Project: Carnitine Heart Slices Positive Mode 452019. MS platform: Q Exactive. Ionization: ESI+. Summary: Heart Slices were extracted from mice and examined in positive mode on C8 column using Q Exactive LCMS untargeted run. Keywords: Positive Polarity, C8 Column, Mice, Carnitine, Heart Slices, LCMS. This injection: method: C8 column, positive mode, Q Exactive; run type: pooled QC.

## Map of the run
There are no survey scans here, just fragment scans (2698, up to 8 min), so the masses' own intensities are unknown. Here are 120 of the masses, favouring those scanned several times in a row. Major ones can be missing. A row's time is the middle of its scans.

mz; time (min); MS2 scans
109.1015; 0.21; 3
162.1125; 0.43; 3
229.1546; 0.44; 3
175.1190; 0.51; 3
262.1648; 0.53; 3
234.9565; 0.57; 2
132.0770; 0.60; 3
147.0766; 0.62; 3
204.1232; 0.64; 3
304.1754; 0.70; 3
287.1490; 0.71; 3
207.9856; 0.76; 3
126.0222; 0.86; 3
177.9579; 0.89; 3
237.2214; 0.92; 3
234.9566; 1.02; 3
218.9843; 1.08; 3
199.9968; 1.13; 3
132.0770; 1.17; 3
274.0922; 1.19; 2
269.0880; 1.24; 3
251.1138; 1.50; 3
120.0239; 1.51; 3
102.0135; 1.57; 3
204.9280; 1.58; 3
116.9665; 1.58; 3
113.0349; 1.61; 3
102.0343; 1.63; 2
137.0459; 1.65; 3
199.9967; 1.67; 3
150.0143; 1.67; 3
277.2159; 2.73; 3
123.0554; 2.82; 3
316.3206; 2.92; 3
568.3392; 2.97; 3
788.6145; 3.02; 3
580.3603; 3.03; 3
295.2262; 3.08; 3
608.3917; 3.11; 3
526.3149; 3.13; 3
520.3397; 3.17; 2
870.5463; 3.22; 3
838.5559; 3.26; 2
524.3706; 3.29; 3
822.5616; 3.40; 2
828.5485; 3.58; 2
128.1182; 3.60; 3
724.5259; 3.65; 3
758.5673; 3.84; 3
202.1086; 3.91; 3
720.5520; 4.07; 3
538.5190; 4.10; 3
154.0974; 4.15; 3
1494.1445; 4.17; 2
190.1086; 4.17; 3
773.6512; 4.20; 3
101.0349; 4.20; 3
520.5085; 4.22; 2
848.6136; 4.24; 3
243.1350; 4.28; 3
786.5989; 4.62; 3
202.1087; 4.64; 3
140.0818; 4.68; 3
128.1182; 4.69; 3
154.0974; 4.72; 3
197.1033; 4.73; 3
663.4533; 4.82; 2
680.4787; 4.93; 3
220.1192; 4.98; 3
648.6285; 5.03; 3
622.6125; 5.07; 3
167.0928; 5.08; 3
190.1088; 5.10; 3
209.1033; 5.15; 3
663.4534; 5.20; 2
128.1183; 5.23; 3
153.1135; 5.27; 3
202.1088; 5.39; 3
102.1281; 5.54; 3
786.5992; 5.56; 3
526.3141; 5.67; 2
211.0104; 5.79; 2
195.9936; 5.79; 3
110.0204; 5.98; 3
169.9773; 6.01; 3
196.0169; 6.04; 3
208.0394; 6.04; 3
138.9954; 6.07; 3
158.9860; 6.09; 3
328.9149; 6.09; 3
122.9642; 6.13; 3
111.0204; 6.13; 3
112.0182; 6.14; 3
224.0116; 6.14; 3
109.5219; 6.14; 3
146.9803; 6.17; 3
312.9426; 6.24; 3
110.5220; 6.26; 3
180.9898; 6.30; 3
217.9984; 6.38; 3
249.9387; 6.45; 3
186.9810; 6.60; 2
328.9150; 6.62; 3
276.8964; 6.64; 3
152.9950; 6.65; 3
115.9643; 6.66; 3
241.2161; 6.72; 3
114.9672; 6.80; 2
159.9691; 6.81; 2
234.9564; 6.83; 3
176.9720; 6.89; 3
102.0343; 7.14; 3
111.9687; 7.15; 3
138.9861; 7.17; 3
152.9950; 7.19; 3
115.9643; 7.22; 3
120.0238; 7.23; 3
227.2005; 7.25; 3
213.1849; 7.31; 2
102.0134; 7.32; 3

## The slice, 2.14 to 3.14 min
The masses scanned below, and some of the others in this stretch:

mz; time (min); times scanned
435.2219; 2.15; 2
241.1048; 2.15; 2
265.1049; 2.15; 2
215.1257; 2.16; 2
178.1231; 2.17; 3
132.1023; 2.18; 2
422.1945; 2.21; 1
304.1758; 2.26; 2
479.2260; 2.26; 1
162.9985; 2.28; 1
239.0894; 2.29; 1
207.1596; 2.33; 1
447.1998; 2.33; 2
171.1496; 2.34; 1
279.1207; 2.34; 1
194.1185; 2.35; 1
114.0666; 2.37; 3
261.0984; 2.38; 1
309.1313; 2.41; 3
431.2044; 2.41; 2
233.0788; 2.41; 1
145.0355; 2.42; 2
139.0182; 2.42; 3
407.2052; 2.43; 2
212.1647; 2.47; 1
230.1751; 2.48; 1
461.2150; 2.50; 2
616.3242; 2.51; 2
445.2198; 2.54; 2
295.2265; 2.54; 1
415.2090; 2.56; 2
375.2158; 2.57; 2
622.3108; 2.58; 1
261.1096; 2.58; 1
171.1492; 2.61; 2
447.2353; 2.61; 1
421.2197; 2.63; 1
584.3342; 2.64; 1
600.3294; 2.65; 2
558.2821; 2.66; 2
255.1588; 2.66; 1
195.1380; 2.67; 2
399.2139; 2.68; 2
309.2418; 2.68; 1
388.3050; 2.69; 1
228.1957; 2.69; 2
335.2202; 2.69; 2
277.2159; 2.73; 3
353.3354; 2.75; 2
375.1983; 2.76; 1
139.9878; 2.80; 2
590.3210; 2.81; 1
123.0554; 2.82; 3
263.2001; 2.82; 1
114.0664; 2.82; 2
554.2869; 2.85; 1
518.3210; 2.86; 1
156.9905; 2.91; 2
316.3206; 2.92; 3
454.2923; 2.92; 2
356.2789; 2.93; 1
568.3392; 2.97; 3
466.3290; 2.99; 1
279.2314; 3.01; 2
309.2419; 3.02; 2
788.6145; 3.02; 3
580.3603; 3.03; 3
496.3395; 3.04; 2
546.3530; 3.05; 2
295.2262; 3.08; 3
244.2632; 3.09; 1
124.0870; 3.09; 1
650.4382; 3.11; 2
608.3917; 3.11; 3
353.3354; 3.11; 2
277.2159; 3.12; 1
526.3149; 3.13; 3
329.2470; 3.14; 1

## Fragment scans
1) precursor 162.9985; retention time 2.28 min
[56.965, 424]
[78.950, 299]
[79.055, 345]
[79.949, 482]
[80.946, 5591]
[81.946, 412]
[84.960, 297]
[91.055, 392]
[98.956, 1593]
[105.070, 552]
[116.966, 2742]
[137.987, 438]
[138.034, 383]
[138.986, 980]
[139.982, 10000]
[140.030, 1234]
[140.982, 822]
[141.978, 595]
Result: Likely inorganic or metal-containing ion. A better scan would help confirm this. (p = 0.61)

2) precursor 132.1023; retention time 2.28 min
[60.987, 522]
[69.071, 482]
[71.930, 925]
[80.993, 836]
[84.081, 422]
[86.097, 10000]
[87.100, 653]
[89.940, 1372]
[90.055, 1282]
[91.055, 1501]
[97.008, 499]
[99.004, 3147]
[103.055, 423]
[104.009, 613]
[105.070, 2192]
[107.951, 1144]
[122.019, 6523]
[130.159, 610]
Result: Ion C6H14NO2+, likely [M+H]+ of C6H13NO2; structure open. Much of the strong signal is not assigned to this ion.

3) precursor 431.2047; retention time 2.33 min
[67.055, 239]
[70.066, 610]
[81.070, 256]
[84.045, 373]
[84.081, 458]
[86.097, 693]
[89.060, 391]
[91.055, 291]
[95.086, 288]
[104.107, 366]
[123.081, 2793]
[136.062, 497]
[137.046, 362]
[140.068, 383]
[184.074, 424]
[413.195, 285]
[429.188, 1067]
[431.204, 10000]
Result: Losses from the precursor: H2O to 413.195. Fragments with one fitting formula: 104.107 C5H14NO+, 95.086 C7H11+, 91.055 C7H7+, 89.060 C4H9O2+, 86.097 C5H12N+, 84.081 C5H10N+, 84.045 C4H6NO+, 81.070 C6H9+, 70.066 C4H8N+, 67.055 C5H7+. Formula: undetermined. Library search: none.

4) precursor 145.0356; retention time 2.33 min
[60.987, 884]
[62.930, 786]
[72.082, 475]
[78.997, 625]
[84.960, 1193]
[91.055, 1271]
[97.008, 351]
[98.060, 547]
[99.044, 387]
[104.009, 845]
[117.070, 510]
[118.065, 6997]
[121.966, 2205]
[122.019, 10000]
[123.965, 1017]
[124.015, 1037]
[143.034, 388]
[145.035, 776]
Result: Formula: undetermined. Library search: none.

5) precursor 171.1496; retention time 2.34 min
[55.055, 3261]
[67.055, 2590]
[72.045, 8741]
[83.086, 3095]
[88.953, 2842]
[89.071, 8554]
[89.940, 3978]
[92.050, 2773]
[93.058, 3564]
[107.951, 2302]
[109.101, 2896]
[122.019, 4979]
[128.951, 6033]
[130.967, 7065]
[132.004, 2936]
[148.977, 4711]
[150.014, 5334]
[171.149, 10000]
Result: Tentative composition C9H19N2O+. A better scan would help confirm this.

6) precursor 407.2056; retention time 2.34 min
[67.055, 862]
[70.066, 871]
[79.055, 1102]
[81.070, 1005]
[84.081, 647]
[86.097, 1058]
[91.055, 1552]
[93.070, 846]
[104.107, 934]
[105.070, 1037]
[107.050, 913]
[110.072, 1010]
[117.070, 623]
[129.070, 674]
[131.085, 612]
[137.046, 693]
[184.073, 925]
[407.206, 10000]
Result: Fragments with one fitting formula: 137.046 C5H5N4O+, 131.085 C10H11+, 129.070 C10H9+, 117.070 C9H9+, 110.072 C5H8N3+, 107.050 C7H7O+, 105.070 C8H9+, 104.107 C5H14NO+, 93.070 C7H9+, 91.055 C7H7+, 86.097 C5H12N+, 84.081 C5H10N+, 81.070 C6H9+, 79.055 C6H7+, 70.066 C4H8N+, 67.055 C5H7+. Formula: undetermined. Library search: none.

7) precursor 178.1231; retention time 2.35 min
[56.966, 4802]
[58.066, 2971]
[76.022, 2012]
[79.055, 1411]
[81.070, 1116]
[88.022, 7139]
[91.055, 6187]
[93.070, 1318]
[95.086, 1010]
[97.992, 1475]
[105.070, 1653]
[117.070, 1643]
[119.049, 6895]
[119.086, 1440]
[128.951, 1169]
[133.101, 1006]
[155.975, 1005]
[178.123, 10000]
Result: Tentative composition C11H16NO+. A better scan would help confirm this. (p = 0.85).
Peak assignments:
178.123: C11H16NO+ precursor
133.101: C10H13+ loss of CH3NO
119.086: C9H11+ loss of C2H5NO
119.049: C8H7O+ loss of C3H9N
117.070: C9H9+ loss of C2H7NO
105.070: C8H9+ loss of C3H7NO
95.086: C7H11+ loss of C4H5NO
93.070: C7H9+ loss of C4H7NO
91.055: C7H7+ loss of C4H9NO
81.070: C6H9+ loss of C5H7NO
79.055: C6H7+ loss of C5H9NO
58.066: C3H8N+

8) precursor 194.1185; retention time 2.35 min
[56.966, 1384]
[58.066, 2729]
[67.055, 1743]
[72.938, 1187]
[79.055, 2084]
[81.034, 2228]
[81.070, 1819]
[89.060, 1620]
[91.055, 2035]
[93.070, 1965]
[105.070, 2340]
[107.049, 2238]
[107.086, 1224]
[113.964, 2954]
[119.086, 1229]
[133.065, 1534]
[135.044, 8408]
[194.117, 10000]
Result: Tentative composition C11H16NO2+. A better scan would help confirm this. (p = 0.64).
Peak assignments:
194.117: C11H16NO2+ precursor
135.044: C8H7O2+ loss of C3H9N
133.065: C9H9O+ loss of C2H7NO
119.086: C9H11+ loss of C2H5NO2
107.086: C8H11+ loss of C3H5NO2
107.049: C7H7O+ loss of C4H9NO
105.070: C8H9+ loss of C3H7NO2
93.070: C7H9+
91.055: C7H7+
81.070: C6H9+
81.034: C5H5O+
79.055: C6H7+
67.055: C5H7+
58.066: C3H8N+

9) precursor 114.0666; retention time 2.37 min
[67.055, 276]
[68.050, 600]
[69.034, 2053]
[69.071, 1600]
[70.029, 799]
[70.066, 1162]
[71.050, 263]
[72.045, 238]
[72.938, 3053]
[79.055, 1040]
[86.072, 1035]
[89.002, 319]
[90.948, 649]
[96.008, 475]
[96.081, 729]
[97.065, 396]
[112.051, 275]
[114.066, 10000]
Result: Ion formula C4H8N3O+; adduct and structure open. A better scan would help confirm this.

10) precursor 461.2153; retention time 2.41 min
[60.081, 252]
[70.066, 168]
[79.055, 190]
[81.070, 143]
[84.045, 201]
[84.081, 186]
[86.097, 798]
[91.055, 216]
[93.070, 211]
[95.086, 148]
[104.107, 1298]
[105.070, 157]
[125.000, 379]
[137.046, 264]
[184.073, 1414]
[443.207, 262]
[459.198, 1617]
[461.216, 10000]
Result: Losses from the precursor: H2O to 443.207. Fragments with one fitting formula: 137.046 C5H5N4O+, 105.070 C8H9+, 104.107 C5H14NO+, 95.086 C7H11+, 93.070 C7H9+, 91.055 C7H7+, 86.097 C5H12N+, 84.081 C5H10N+, 84.045 C4H6NO+, 81.070 C6H9+, 79.055 C6H7+, 70.066 C4H8N+, 60.081 C3H10N+. Formula candidates: C21H29N6O6+, score 0.25. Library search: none.

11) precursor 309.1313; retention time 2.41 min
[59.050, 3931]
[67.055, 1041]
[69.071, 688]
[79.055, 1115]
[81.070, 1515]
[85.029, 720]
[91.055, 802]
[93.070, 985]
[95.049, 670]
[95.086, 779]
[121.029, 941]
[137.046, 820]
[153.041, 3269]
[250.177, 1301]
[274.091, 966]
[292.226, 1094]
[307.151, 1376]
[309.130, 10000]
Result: Fragments with one fitting formula: 95.086 C7H11+, 95.049 C6H7O+, 93.070 C7H9+, 91.055 C7H7+, 85.029 C4H5O2+, 81.070 C6H9+, 79.055 C6H7+, 69.071 C5H9+, 67.055 C5H7+, 59.050 C3H7O+. Formula: undetermined. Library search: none.

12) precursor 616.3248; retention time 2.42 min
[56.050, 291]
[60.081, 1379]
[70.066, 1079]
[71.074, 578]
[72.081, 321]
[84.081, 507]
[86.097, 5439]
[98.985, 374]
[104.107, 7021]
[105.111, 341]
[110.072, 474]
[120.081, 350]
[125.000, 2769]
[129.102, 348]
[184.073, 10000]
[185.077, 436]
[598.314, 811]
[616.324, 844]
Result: Tentatively the lipid LPC 22:6;O3 (C30H50NO10P, [M+H]+). (p = 0.67).
Peak assignments:
616.324: C30H51NO10P+ precursor
598.314: C30H49NO9P+ loss of H2O
184.073: C5H15NO4P+
125.000: C2H6O4P+
104.107: C5H14NO+
86.097: C5H12N+
84.081: C5H10N+
70.066: C4H8N+
60.081: C3H10N+

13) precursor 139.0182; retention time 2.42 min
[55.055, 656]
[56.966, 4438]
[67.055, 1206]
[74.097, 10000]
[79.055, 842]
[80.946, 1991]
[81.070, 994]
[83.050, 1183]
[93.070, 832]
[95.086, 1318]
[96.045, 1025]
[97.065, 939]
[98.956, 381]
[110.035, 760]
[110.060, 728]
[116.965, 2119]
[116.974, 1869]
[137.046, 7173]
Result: Likely inorganic or metal-containing ion. A better scan would help confirm this. (p = 0.78)

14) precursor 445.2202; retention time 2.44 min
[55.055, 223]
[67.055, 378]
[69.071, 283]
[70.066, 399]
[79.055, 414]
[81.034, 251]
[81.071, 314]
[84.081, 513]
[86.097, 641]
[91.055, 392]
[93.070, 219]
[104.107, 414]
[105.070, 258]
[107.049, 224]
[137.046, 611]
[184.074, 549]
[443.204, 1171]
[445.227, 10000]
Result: Fragments with one fitting formula: 137.046 C5H5N4O+, 107.049 C7H7O+, 105.070 C8H9+, 104.107 C5H14NO+, 93.070 C7H9+, 91.055 C7H7+, 86.097 C5H12N+, 84.081 C5H10N+, 81.071 C6H9+, 81.034 C5H5O+, 79.055 C6H7+, 70.066 C4H8N+, 69.071 C5H9+, 67.055 C5H7+, 55.055 C4H7+. Formula: undetermined. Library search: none.

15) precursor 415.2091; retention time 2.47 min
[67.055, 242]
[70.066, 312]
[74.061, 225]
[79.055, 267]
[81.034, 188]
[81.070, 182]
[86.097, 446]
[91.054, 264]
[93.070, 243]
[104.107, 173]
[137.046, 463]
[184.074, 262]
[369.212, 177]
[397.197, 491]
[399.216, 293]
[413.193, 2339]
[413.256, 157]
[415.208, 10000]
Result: Fragments with one fitting formula: 104.107 C5H14NO+, 93.070 C7H9+, 91.054 C7H7+, 86.097 C5H12N+, 81.070 C6H9+, 81.034 C5H5O+, 79.055 C6H7+, 74.061 C3H8NO+, 70.066 C4H8N+, 67.055 C5H7+. Formula candidates: C19H31N2O8+, score 0.16. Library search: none.

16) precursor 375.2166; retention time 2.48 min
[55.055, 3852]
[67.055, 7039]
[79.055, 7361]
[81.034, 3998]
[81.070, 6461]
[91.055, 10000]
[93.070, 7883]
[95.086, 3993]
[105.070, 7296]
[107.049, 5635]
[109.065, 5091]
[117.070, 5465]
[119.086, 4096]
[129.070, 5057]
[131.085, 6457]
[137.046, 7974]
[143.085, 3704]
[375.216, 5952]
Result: Fragments with one fitting formula: 143.085 C11H11+, 131.085 C10H11+, 129.070 C10H9+, 119.086 C9H11+, 117.070 C9H9+, 109.065 C7H9O+, 107.049 C7H7O+, 105.070 C8H9+, 95.086 C7H11+, 93.070 C7H9+, 91.055 C7H7+, 81.070 C6H9+, 81.034 C5H5O+, 79.055 C6H7+, 67.055 C5H7+, 55.055 C4H7+. Formula: undetermined. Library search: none.

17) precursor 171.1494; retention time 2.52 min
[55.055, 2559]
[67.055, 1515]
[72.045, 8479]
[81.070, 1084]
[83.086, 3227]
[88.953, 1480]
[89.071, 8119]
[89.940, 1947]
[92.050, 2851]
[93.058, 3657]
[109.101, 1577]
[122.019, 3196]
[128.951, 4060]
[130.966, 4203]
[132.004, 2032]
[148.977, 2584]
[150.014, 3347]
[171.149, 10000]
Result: Ion C9H19N2O+, likely [M+H]+ of C9H18N2O; structure open. (p = 0.79).
Peak assignments:
171.149: C9H19N2O+ precursor
109.101: C8H13+ loss of CH6N2O
93.058: C6H7N+•
92.050: C6H6N+
89.071: C3H9N2O+ loss of C6H10
83.086: C6H11+ loss of C3H8N2O
81.070: C6H9+ loss of C3H10N2O
72.045: C3H6NO+ loss of C6H13N
67.055: C5H7+
55.055: C4H7+

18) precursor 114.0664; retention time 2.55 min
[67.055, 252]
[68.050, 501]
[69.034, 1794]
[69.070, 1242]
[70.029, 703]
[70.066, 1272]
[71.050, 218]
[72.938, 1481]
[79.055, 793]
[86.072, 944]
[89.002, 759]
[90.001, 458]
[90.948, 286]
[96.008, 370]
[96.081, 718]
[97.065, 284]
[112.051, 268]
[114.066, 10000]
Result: Ion formula C4H8N3O+; adduct and structure open. A better scan would help confirm this.

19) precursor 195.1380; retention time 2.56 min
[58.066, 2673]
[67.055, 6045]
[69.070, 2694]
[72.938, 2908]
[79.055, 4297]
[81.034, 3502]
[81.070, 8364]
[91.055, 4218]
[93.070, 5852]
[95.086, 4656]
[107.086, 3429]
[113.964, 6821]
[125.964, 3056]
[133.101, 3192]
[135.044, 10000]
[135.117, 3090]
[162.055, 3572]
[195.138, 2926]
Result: Ion formula C12H19O2+; adduct and structure open. (p = 1.00).
Peak assignments:
195.138: C12H19O2+ precursor
135.117: C10H15+ loss of C2H4O2
133.101: C10H13+ loss of C2H6O2
107.086: C8H11+ loss of C4H8O2
95.086: C7H11+
93.070: C7H9+
91.055: C7H7+
81.070: C6H9+
81.034: C5H5O+
79.055: C6H7+
69.070: C5H9+
67.055: C5H7+

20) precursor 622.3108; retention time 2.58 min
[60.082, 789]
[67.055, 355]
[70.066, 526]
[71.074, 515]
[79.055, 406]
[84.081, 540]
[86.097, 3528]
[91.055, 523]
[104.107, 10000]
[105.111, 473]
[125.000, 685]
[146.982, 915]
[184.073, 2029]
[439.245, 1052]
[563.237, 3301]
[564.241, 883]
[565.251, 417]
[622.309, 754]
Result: Tentatively the lipid PC 22:5;O (C30H50NO9P, [M+Na]+). (p = 0.55).
Peak assignments:
622.309: C30H50NNaO9P+ precursor
563.237: C27H41NaO9P+ loss of C3H9N
146.982: C2H5NaO4P+
104.107: C5H14NO+
91.055: C7H7+
86.097: C5H12N+
84.081: C5H10N+
79.055: C6H7+
70.066: C4H8N+
60.082: C3H10N+

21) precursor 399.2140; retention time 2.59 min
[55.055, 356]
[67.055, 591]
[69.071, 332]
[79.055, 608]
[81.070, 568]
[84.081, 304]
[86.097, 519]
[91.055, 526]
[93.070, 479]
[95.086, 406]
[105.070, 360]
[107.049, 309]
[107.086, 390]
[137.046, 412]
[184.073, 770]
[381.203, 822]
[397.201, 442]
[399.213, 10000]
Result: Fragments with one fitting formula: 107.086 C8H11+, 105.070 C8H9+, 95.086 C7H11+, 93.070 C7H9+, 91.055 C7H7+, 86.097 C5H12N+, 84.081 C5H10N+, 81.070 C6H9+, 79.055 C6H7+, 69.071 C5H9+, 67.055 C5H7+, 55.055 C4H7+. Formula candidates: C19H31N2O7+, score 0.11. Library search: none.

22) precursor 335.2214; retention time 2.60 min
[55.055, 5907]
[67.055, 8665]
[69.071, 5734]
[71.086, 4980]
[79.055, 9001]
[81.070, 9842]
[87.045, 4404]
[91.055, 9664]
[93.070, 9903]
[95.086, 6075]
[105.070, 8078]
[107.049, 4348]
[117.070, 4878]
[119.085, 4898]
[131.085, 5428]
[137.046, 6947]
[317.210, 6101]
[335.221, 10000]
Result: Fragments with one fitting formula: 131.085 C10H11+, 119.085 C9H11+, 117.070 C9H9+, 107.049 C7H7O+, 105.070 C8H9+, 95.086 C7H11+, 93.070 C7H9+, 91.055 C7H7+, 87.045 C4H7O2+, 81.070 C6H9+, 79.055 C6H7+, 71.086 C5H11+, 69.071 C5H9+, 67.055 C5H7+, 55.055 C4H7+. Formula: undetermined. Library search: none.

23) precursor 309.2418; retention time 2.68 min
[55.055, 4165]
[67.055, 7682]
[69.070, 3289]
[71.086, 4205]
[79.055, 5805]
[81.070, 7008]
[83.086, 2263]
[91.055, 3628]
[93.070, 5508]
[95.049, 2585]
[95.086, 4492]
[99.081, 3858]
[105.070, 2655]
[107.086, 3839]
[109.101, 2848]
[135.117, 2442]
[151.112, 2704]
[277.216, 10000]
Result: Tentatively the lipid FA 18:3;O methyl ester (C19H32O3, [M+H]+). (p = 0.62).
Peak assignments:
277.216: C18H29O2+ loss of CH4O
151.112: C10H15O+
135.117: C10H15+
109.101: C8H13+
107.086: C8H11+
105.070: C8H9+
99.081: C6H11O+
95.086: C7H11+
95.049: C6H7O+
93.070: C7H9+
91.055: C7H7+
83.086: C6H11+
81.070: C6H9+
79.055: C6H7+
71.086: C5H11+
69.070: C5H9+
67.055: C5H7+
55.055: C4H7+

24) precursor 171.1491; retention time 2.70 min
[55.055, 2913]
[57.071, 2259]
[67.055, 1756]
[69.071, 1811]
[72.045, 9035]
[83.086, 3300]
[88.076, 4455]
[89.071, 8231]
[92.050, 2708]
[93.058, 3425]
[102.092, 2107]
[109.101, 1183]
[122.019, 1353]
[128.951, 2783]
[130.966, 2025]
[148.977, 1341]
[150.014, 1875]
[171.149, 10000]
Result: Ion C9H19N2O+, likely [M+H]+ of C9H18N2O; structure open. (p = 0.88).
Peak assignments:
171.149: C9H19N2O+ precursor
109.101: C8H13+ loss of CH6N2O
102.092: C5H12NO+ loss of C4H7N
93.058: C6H7N+•
92.050: C6H6N+
89.071: C3H9N2O+ loss of C6H10
88.076: C4H10NO+ loss of C5H9N
83.086: C6H11+ loss of C3H8N2O
72.045: C3H6NO+ loss of C6H13N
69.071: C5H9+
67.055: C5H7+
57.071: C4H9+
55.055: C4H7+

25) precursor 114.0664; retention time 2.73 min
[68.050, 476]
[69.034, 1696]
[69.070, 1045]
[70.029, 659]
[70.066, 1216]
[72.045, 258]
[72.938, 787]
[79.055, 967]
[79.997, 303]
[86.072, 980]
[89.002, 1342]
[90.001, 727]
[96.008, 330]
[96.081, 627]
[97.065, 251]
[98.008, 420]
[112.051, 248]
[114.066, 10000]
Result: Ion C4H8N3O+, likely [M+H]+ of C4H7N3O; structure open.

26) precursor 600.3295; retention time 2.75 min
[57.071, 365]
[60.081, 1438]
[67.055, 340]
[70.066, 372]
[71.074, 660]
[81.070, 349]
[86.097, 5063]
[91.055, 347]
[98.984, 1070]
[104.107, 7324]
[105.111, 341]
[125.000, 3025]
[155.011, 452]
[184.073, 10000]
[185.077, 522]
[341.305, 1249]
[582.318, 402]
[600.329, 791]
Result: Appears at about the same time as scan 20, and the two masses fit one molecule, C30H50NO9P, as [M+Na]+ there and [M+H]+ here. So this ion is probably C30H51NO9P+.
Peak assignments:
600.329: C30H51NO9P+ precursor
341.305: C21H41O3+
184.073: C5H15NO4P+
155.011: C3H8O5P+
125.000: C2H6O4P+
104.107: C5H14NO+
98.984: H4O4P+
86.097: C5H12N+
60.081: C3H10N+

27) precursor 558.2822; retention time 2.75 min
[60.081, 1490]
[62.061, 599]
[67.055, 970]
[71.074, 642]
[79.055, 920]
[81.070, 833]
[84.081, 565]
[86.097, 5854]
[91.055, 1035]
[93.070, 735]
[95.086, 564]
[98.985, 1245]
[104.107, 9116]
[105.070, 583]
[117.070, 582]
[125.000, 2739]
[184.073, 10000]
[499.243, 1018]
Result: Fragments with one fitting formula: 117.070 C9H9+, 105.070 C8H9+, 104.107 C5H14NO+, 95.086 C7H11+, 93.070 C7H9+, 91.055 C7H7+, 86.097 C5H12N+, 84.081 C5H10N+, 81.070 C6H9+, 79.055 C6H7+, 67.055 C5H7+, 62.061 C2H8NO+, 60.081 C3H10N+. Formula: undetermined. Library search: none.

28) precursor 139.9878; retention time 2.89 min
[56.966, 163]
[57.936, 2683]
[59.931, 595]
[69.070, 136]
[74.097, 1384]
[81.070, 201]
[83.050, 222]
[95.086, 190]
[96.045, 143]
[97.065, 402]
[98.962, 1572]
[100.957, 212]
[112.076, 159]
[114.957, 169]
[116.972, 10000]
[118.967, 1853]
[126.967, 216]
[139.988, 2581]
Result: Likely inorganic or metal-containing ion. (p = 0.80)

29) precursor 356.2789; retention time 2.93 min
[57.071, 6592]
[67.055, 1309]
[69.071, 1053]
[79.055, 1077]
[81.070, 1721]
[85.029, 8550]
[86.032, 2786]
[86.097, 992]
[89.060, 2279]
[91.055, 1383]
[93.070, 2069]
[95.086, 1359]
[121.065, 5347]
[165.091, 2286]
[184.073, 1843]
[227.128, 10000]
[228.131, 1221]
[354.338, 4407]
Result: Tentative composition C20H38NO4+. (p = 0.89).
Peak assignments:
227.128: C12H19O4+
165.091: C10H13O2+
121.065: C8H9O+
95.086: C7H11+
93.070: C7H9+
91.055: C7H7+
85.029: C4H5O2+
81.070: C6H9+
79.055: C6H7+
69.071: C5H9+
67.055: C5H7+
57.071: C4H9+
Possible structures for C20H34O4 [M+NH4]+ (probability):
CC(C)(C)CC(C)(C)c1ccc(OCCOCCOCCO)cc1: 28%
2-[2-[2-(4-octylphenoxy)ethoxy]ethoxy]ethanol, CCCCCCCCc1ccc(OCCOCCOCCO)cc1: 3%
other: 69%

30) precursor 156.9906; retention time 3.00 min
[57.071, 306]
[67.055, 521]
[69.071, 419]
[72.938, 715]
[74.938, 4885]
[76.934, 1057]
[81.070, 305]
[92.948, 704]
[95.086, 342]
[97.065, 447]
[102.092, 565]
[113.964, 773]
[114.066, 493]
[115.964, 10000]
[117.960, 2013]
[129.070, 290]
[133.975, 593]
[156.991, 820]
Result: Likely inorganic or metal-containing ion. A better scan would help confirm this. (p = 0.78)

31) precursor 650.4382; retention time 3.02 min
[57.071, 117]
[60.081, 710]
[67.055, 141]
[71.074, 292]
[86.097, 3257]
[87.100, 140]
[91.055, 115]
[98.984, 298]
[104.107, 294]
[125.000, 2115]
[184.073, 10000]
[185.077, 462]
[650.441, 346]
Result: Likely the lipid PC 25:1;O (C33H65NO9P, [M]+). (p = 0.70).
Peak assignments:
650.441: C33H65NO9P+ precursor
184.073: C5H15NO4P+
125.000: C2H6O4P+
86.097: C5H12N+
60.081: C3H10N+

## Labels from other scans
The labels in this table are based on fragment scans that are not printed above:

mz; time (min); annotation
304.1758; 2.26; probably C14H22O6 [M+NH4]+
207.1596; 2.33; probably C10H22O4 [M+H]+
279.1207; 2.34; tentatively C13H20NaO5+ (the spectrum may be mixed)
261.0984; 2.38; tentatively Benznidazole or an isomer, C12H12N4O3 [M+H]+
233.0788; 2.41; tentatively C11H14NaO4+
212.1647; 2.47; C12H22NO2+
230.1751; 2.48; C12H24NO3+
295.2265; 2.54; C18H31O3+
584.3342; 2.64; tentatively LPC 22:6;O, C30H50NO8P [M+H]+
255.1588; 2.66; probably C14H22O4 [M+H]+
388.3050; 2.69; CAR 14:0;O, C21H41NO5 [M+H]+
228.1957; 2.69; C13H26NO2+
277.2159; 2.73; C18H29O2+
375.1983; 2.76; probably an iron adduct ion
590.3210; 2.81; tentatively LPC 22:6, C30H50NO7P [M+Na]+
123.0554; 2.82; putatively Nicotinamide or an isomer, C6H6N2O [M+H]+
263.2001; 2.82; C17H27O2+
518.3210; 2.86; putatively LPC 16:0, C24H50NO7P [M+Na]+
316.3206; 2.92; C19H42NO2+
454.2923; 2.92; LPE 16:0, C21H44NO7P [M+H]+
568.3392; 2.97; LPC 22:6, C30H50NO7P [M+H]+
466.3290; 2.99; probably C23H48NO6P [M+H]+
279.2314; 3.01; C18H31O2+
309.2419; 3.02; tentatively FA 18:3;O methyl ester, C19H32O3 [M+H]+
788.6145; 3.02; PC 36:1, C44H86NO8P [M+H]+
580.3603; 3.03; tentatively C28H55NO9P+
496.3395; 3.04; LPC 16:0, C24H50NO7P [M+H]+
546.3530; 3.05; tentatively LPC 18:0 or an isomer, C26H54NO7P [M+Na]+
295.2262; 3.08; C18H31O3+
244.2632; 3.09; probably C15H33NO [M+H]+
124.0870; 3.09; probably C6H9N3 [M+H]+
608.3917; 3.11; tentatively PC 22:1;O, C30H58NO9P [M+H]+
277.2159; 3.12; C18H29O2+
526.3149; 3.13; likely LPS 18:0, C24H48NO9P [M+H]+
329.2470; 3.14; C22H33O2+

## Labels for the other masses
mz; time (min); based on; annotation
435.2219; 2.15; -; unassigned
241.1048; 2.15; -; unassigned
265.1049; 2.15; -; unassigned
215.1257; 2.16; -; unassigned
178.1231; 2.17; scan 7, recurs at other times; tentatively C11H16NO+ (perhaps background, or a peak's tail)
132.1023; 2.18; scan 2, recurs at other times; probably C6H13NO2 [M+H]+ (the spectrum may be mixed) (perhaps background, or a peak's tail)
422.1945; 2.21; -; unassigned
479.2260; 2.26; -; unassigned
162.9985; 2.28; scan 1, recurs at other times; probably an inorganic or metal-containing ion (perhaps background, or a peak's tail)
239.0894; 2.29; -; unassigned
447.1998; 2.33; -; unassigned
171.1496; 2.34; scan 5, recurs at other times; tentatively C9H19N2O+ (perhaps background, or a peak's tail)
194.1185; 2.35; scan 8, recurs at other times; tentatively C11H16NO2+ (perhaps background, or a peak's tail)
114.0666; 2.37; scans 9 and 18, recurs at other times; probably C4H8N3O+ (perhaps background, or a peak's tail)
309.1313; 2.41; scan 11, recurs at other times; unassigned (perhaps background, or a peak's tail)
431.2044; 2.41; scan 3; unassigned
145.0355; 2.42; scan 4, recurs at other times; unassigned (perhaps background, or a peak's tail)
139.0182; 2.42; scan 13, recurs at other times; probably an inorganic or metal-containing ion (perhaps background, or a peak's tail)
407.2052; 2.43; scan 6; unassigned
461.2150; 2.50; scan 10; unassigned
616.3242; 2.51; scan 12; tentatively LPC 22:6;O3, C30H50NO10P [M+H]+
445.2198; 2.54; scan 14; unassigned
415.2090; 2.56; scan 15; unassigned
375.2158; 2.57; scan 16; unassigned
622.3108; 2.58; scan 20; tentatively PC 22:5;O, C30H50NO9P [M+Na]+
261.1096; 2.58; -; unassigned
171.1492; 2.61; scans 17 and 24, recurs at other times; probably C9H18N2O [M+H]+ (perhaps background, or a peak's tail)
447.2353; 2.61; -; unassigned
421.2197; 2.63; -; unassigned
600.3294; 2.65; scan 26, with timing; probably [M+H]+ of the molecule that gives 622.3108 (tentatively PC 22:5;O)
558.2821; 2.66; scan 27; unassigned
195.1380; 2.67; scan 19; C12H19O2+
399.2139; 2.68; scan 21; unassigned
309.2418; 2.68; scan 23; tentatively FA 18:3;O methyl ester, C19H32O3 [M+H]+
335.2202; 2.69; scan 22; unassigned
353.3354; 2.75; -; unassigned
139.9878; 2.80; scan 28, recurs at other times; probably an inorganic or metal-containing ion (perhaps background, or a peak's tail)
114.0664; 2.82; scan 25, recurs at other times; probably C4H7N3O [M+H]+ (perhaps background, or a peak's tail)
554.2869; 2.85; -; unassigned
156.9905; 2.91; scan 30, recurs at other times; probably an inorganic or metal-containing ion (perhaps background, or a peak's tail)
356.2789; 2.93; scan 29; tentatively C20H38NO4+
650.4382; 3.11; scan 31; likely PC 25:1;O, C33H65NO9P [M]+
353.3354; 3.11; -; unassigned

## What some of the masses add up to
- At 2.58 min, 2 masses probably come from one molecule, tentatively PC 22:5;O (C30H50NO9P): 622.3108 [M+Na]+ and 600.3294 [M+H]+.